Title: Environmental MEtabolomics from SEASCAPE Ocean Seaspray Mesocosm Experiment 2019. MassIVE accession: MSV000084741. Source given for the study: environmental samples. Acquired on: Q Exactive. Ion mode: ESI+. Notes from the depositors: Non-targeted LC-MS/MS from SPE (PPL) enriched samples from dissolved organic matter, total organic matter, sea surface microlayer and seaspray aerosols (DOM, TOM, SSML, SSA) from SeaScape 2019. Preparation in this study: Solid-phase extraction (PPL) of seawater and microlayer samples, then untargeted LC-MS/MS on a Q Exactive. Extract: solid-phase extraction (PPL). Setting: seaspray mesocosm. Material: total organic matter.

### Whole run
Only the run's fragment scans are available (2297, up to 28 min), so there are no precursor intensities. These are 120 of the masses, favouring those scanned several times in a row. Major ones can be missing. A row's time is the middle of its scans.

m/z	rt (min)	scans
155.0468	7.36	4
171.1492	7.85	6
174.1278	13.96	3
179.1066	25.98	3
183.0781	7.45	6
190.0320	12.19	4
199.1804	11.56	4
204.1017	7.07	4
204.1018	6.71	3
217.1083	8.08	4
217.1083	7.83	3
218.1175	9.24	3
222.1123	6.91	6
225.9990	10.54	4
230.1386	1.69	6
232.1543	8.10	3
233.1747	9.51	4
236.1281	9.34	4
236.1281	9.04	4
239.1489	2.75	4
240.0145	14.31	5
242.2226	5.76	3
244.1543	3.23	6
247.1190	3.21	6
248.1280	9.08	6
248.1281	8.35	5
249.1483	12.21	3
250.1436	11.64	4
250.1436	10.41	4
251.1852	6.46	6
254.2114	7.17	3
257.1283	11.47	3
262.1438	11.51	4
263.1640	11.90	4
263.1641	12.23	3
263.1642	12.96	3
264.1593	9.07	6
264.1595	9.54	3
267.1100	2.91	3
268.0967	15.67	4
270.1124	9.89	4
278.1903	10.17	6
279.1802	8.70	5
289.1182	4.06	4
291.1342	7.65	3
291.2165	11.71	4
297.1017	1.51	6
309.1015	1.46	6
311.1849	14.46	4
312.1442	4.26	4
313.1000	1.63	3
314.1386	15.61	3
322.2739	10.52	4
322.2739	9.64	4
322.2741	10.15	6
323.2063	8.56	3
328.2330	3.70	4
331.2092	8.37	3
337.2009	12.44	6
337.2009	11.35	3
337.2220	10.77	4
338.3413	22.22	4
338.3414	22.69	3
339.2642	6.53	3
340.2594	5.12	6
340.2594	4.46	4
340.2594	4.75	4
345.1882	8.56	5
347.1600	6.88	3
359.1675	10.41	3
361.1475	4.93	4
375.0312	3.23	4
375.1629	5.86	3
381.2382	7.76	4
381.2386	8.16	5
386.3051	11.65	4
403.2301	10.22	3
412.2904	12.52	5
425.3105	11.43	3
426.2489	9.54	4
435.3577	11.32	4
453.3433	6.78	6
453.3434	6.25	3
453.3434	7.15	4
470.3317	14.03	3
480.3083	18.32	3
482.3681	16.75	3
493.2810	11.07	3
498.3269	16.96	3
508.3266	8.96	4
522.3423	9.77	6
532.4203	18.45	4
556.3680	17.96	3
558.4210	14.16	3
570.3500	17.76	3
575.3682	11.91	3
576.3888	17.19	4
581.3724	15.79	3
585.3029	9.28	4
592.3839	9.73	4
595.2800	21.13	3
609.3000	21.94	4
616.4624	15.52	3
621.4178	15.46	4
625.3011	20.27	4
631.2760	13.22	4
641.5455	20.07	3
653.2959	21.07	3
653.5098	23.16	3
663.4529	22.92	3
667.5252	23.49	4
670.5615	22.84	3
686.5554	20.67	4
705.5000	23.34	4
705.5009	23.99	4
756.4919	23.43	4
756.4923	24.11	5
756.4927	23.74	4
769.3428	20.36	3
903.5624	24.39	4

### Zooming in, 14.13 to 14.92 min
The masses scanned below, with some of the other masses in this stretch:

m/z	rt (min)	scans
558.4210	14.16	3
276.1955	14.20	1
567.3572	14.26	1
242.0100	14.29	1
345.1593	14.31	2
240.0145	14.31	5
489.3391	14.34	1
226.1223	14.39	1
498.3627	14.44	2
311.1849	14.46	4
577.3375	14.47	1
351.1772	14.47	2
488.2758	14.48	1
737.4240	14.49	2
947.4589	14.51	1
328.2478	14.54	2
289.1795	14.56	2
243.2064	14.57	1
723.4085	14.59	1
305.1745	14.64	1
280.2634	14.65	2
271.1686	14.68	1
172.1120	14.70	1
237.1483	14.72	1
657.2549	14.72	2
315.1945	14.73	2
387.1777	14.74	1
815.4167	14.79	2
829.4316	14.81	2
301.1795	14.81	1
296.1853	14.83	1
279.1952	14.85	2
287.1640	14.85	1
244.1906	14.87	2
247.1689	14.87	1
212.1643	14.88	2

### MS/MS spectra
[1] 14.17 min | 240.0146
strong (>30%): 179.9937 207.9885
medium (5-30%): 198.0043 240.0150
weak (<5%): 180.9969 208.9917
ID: Likely methyl 2-(1,3-benzothiazol-2-ylsulfanyl)acetate, COC(=O)CSc1nc2ccccc2s1 (C10H9NO2S2, [M+H]+). Confidence 0.80.
Structure candidates for C10H9NO2S2 [M+H]+, most likely first: methyl 2-(1,3-benzothiazol-2-ylsulfanyl)acetate, COC(=O)CSc1nc2ccccc2s1: 0.80; none of these: 0.20
Fragment ions: 179.9937: C8H6NS2+ (*CSc1nc2ccccc2s1); 198.0043: C8H8NOS2+; 207.9885: C9H6NOS2+; 240.0150: C10H10NO2S2+ precursor

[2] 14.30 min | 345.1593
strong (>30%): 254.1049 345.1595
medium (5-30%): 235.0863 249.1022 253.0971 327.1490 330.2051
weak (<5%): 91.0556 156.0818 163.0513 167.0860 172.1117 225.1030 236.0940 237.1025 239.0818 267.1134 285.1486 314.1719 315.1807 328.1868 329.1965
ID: Ion C22H21N2O2+, likely [M+H]+ of C22H20N2O2; structure open. Confidence 0.90.
Fragment ions: 172.1117: C12H14N+; 235.0863: C15H11N2O+; 239.0818: C14H11N2O2+; 249.1022: C16H13N2O+; 253.0971: C15H13N2O2+; 254.1049: C15H14N2O2+•; 267.1134: C16H15N2O2+; 327.1490: C22H19N2O+; 345.1595: C22H21N2O2+ precursor

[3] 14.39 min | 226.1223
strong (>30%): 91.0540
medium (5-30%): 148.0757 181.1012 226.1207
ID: Ion formula C15H16NO+; adduct and structure open. Confidence 1.00.
Fragment ions: 91.0540: C7H7+; 148.0757: C9H10NO+; 181.1012: C14H13+; 226.1207: C15H16NO+ precursor

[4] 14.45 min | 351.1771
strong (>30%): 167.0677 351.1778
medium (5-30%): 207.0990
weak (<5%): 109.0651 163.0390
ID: Ion C17H28NaO6+, likely [M+Na]+ of C17H28O6; structure open. Confidence 0.95.
Fragment ions: 163.0390: C9H7O3+; 167.0677: C7H12NaO3+; 207.0990: C10H16NaO3+; 351.1778: C17H28NaO6+ precursor

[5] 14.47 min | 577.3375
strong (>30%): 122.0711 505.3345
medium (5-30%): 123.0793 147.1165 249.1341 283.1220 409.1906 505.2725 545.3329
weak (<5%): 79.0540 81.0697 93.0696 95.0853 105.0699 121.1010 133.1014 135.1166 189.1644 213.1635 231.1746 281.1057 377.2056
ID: Small ions: 147.1165 C11H15+, 122.0711 C6H8N3+.

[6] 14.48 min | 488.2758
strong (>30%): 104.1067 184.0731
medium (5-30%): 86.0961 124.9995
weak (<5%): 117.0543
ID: Lipid: LPC 16:4 (C24H42NO7P, [M+H]+).
Fragment ions: 86.0961: C5H12N+; 104.1067: C5H14NO+; 124.9995: C2H6O4P+; 184.0731: C5H15NO4P+

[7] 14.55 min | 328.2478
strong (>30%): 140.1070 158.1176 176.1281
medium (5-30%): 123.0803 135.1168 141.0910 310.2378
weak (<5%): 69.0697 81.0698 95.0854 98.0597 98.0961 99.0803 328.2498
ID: Level 3: C18H33NO4 | [M+H]+ | CC(C)CC1NC(=O)CCCCCCCC(C)OC(=O)CC1O or isomer.
Fragment ions: 123.0803: C8H11O+; 135.1168: C10H15+; 140.1070: C8H14NO+; 158.1176: C8H16NO2+; 176.1281: C8H18NO3+; 310.2378: C18H32NO3+; 328.2498: C18H34NO4+ precursor

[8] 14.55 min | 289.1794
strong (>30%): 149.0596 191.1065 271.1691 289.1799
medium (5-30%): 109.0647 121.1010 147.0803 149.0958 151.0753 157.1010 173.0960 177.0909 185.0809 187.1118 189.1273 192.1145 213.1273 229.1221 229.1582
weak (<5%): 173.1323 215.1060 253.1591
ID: Ion formula C18H25O3+; adduct and structure open. Confidence 1.00.
Fragment ions: 109.0647: C7H9O+; 121.1010: C9H13+; 147.0803: C10H11O+; 149.0596: C9H9O2+; 149.0958: C10H13O+; 151.0753: C9H11O2+; 157.1010: C12H13+; 173.0960: C12H13O+; 173.1323: C13H17+; 177.0909: C11H13O2+; 187.1118: C13H15O+; 189.1273: C13H17O+; 191.1065: C12H15O2+; 192.1145: C12H16O2+•; 213.1273: C15H17O+; 215.1060: C14H15O2+; 229.1221: C15H17O2+; 229.1582: C16H21O+; 253.1591: C18H21O+; 271.1691: C18H23O2+; 289.1799: C18H25O3+ precursor

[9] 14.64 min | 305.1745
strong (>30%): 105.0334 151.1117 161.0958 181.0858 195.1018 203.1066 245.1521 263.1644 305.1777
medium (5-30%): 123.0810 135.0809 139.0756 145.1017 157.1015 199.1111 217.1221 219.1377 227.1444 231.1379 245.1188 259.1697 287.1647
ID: Ion formula C18H25O4+; adduct and structure open. Confidence 0.99.
Fragment ions: 105.0334: C7H5O+; 123.0810: C8H11O+; 135.0809: C9H11O+; 139.0756: C8H11O2+; 145.1017: C11H13+; 151.1117: C10H15O+; 157.1015: C12H13+; 161.0958: C11H13O+; 181.0858: C10H13O3+; 195.1018: C11H15O3+; 199.1111: C14H15O+; 203.1066: C13H15O2+; 217.1221: C14H17O2+; 219.1377: C14H19O2+; 231.1379: C15H19O2+; 259.1697: C17H23O2+; 263.1644: C16H23O3+; 287.1647: C18H23O3+; 305.1777: C18H25O4+ precursor

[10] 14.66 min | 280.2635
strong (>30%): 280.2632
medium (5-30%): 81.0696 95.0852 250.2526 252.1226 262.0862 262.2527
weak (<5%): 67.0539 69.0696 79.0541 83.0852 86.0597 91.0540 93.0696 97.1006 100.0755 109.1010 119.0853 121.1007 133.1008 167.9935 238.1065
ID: Ion formula C18H34NO+; adduct and structure open. Confidence 1.00.
Fragment ions: 67.0539: C5H7+; 69.0696: C5H9+; 79.0541: C6H7+; 81.0696: C6H9+; 83.0852: C6H11+; 86.0597: C4H8NO+; 91.0540: C7H7+; 93.0696: C7H9+; 95.0852: C7H11+; 97.1006: C7H13+; 100.0755: C5H10NO+; 109.1010: C8H13+; 119.0853: C9H11+; 121.1007: C9H13+; 133.1008: C10H13+; 250.2526: C17H32N+; 262.2527: C18H32N+; 280.2632: C18H34NO+ precursor

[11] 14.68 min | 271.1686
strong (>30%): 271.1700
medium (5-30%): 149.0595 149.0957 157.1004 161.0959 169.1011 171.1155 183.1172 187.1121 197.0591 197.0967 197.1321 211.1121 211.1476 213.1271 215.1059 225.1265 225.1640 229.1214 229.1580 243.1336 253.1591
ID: Ion formula C18H23O2+; adduct and structure open. Confidence 1.00.
Fragment ions: 149.0595: C9H9O2+; 149.0957: C10H13O+; 157.1004: C12H13+; 161.0959: C11H13O+; 169.1011: C13H13+; 183.1172: C14H15+; 187.1121: C13H15O+; 197.0967: C14H13O+; 197.1321: C15H17+; 211.1121: C15H15O+; 211.1476: C16H19+; 213.1271: C15H17O+; 215.1059: C14H15O2+; 225.1265: C16H17O+; 225.1640: C17H21+; 229.1214: C15H17O2+; 229.1580: C16H21O+; 253.1591: C18H21O+; 271.1700: C18H23O2+ precursor

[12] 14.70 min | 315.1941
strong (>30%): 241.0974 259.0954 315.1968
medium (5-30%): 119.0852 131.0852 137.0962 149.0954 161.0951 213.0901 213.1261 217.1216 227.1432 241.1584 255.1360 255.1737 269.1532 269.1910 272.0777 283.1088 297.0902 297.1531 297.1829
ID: Ion formula C20H27O3+; adduct and structure open. This scan alone may not settle the call.

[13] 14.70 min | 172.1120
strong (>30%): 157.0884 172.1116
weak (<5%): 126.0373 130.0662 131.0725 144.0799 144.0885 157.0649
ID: Ion formula C12H14N+; adduct and structure open. Confidence 0.99.
Fragment ions: 144.0799: C10H10N+; 157.0884: C11H11N+•; 172.1116: C12H14N+ precursor

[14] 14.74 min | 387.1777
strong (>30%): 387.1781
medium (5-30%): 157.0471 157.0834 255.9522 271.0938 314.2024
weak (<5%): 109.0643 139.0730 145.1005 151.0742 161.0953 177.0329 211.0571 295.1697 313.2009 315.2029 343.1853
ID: Tentative composition C20H28NaO6+. Confidence 0.68.
Fragment ions: 109.0643: C7H9O+; 139.0730: C6H12NaO2+; 145.1005: C11H13+; 157.0471: C5H10NaO4+; 157.0834: C6H14NaO3+; 161.0953: C11H13O+; 211.0571: C8H12NaO5+; 271.0938: C14H16NaO4+; 295.1697: C20H23O2+; 387.1781: C20H28NaO6+ precursor

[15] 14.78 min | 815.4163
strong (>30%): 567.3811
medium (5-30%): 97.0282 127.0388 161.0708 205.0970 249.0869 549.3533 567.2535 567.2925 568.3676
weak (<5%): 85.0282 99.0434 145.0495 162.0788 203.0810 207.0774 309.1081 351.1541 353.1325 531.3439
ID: Small ions: 127.0388 C6H7O3+, 97.0282 C5H5O2+.

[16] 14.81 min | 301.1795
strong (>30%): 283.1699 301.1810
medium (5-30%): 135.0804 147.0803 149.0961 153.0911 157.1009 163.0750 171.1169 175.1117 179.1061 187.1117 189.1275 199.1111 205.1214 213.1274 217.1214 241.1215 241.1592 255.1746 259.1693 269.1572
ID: Ion formula C19H25O3+; adduct and structure open. Confidence 1.00.
Fragment ions: 135.0804: C9H11O+; 147.0803: C10H11O+; 149.0961: C10H13O+; 153.0911: C9H13O2+; 157.1009: C12H13+; 163.0750: C10H11O2+; 171.1169: C13H15+; 175.1117: C12H15O+; 179.1061: C11H15O2+; 187.1117: C13H15O+; 189.1275: C13H17O+; 199.1111: C14H15O+; 205.1214: C13H17O2+; 213.1274: C15H17O+; 217.1214: C14H17O2+; 241.1215: C16H17O2+; 241.1592: C17H21O+; 255.1746: C18H23O+; 259.1693: C17H23O2+; 283.1699: C19H23O2+; 301.1810: C19H25O3+ precursor

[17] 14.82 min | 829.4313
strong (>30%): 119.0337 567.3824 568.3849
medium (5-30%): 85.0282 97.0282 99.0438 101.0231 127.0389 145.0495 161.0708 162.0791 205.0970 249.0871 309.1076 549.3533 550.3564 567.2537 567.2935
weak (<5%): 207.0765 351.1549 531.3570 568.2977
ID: Small ions: 145.0495 C6H9O4+, 127.0389 C6H7O3+, 119.0337 C4H7O4+, 101.0231 C4H5O3+, 99.0438 C5H7O2+, 97.0282 C5H5O2+, 85.0282 C4H5O2+.

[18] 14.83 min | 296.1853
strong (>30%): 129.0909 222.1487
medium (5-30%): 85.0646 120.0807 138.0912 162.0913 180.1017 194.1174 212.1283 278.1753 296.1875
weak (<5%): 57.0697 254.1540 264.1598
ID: Ion C16H26NO4+, likely [M+H]+ of C16H25NO4; structure open. Confidence 0.96.
Fragment ions: 85.0646: C5H9O+; 120.0807: C8H10N+; 129.0909: C7H13O2+; 138.0912: C8H12NO+; 162.0913: C10H12NO+; 180.1017: C10H14NO2+; 194.1174: C11H16NO2+; 212.1283: C11H18NO3+; 222.1487: C13H20NO2+; 278.1753: C16H24NO3+; 296.1875: C16H26NO4+ precursor

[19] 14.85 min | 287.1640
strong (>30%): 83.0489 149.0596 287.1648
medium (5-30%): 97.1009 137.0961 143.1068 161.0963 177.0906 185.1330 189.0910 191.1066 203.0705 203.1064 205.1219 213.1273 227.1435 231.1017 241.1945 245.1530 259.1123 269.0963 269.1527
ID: Ion formula C18H23O3+; adduct and structure open. Confidence 0.99.
Fragment ions: 83.0489: C5H7O+; 97.1009: C7H13+; 137.0961: C9H13O+; 143.1068: C8H15O2+; 149.0596: C9H9O2+; 161.0963: C11H13O+; 177.0906: C11H13O2+; 185.1330: C14H17+; 189.0910: C12H13O2+; 191.1066: C12H15O2+; 203.0705: C12H11O3+; 203.1064: C13H15O2+; 205.1219: C13H17O2+; 213.1273: C15H17O+; 227.1435: C16H19O+; 231.1017: C14H15O3+; 245.1530: C16H21O2+; 269.1527: C18H21O2+; 287.1648: C18H23O3+ precursor

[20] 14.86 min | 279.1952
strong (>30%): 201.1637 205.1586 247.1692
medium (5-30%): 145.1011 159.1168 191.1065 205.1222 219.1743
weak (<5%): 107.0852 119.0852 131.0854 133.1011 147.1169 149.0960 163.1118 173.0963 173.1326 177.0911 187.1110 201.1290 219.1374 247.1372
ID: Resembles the [M+H]+ spectrum of Methyl jasmonate (CCC=CCC1C(=O)CCC1CC(=O)OC, m/z 225.1485); the precursor differs by +C4H6. That gives C17H26O3 ([M+H]+). The link is tentative.
Fragment ions: 107.0852: C8H11+; 119.0852: C9H11+; 131.0854: C10H11+; 133.1011: C10H13+; 145.1011: C11H13+; 147.1169: C11H15+; 149.0960: C10H13O+; 159.1168: C12H15+; 163.1118: C11H15O+; 173.1326: C13H17+; 191.1065: C12H15O2+; 201.1637: C15H21+; 205.1222: C13H17O2+; 205.1586: C14H21O+; 219.1374: C14H19O2+; 219.1743: C15H23O+; 247.1692: C16H23O2+

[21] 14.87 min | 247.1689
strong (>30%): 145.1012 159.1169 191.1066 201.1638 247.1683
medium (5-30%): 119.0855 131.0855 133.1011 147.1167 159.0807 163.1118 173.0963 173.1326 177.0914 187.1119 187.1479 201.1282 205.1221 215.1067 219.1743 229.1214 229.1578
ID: Ion formula C16H23O2+; adduct and structure open. Confidence 1.00.
Fragment ions: 119.0855: C9H11+; 131.0855: C10H11+; 133.1011: C10H13+; 145.1012: C11H13+; 147.1167: C11H15+; 159.0807: C11H11O+; 159.1169: C12H15+; 163.1118: C11H15O+; 173.0963: C12H13O+; 173.1326: C13H17+; 177.0914: C11H13O2+; 187.1119: C13H15O+; 187.1479: C14H19+; 191.1066: C12H15O2+; 201.1282: C14H17O+; 201.1638: C15H21+; 205.1221: C13H17O2+; 219.1743: C15H23O+; 229.1578: C16H21O+; 247.1683: C16H23O2+ precursor

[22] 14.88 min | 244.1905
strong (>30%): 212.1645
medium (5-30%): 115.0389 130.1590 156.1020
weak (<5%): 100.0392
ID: Ion C13H26NO3+, likely [M+H]+ of C13H25NO3; structure open. Confidence 0.99.
Structure candidates for C13H25NO3 [M+H]+, most likely first: methyl 4-[bis(2-methylpropyl)amino]-4-oxobutanoate, COC(=O)CCC(=O)N(CC(C)C)CC(C)C: 0.24; CCCCN(CCCC)C(=O)CCC(=O)OC (in silico): 0.15; none of these: 0.61
Fragment ions: 100.0392: C4H6NO2+; 115.0389: C5H7O3+; 130.1590: C8H20N+; 156.1020: C8H14NO2+; 212.1645: C12H22NO2+

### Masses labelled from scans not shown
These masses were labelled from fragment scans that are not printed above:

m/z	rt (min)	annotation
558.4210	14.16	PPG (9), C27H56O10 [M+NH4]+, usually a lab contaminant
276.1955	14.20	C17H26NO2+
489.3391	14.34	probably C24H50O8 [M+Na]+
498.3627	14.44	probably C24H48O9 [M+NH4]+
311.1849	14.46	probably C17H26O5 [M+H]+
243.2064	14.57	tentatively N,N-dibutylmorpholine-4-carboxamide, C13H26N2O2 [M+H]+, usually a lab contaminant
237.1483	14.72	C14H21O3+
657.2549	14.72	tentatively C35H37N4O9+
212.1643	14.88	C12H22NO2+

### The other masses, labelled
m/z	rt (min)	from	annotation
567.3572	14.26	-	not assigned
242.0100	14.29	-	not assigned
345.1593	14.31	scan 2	probably C22H20N2O2 [M+H]+
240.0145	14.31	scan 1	likely methyl 2-(1,3-benzothiazol-2-ylsulfanyl)acetate, C10H9NO2S2 [M+H]+, usually a lab contaminant
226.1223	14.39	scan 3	C15H16NO+
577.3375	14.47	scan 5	not assigned
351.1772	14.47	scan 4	probably C17H28O6 [M+Na]+
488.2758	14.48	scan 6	LPC 16:4, C24H42NO7P [M+H]+
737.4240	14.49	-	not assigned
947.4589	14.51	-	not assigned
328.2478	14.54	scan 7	tentatively CC(C)CC1NC(=O)CCCCCCCC(C)OC(=O)CC1O or an isomer, C18H33NO4 [M+H]+
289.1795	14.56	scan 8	C18H25O3+
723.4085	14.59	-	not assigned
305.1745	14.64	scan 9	C18H25O4+
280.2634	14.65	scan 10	C18H34NO+
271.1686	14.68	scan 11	C18H23O2+
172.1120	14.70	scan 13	C12H14N+
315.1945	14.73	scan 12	probably C20H27O3+
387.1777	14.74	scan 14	tentatively C20H28NaO6+
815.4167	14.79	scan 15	not assigned
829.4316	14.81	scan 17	not assigned
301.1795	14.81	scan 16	C19H25O3+
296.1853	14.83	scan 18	probably C16H25NO4 [M+H]+
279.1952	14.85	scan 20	probably C17H26O3 [M+H]+
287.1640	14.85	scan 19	C18H23O3+
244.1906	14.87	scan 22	probably C13H25NO3 [M+H]+
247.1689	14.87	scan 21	C16H23O2+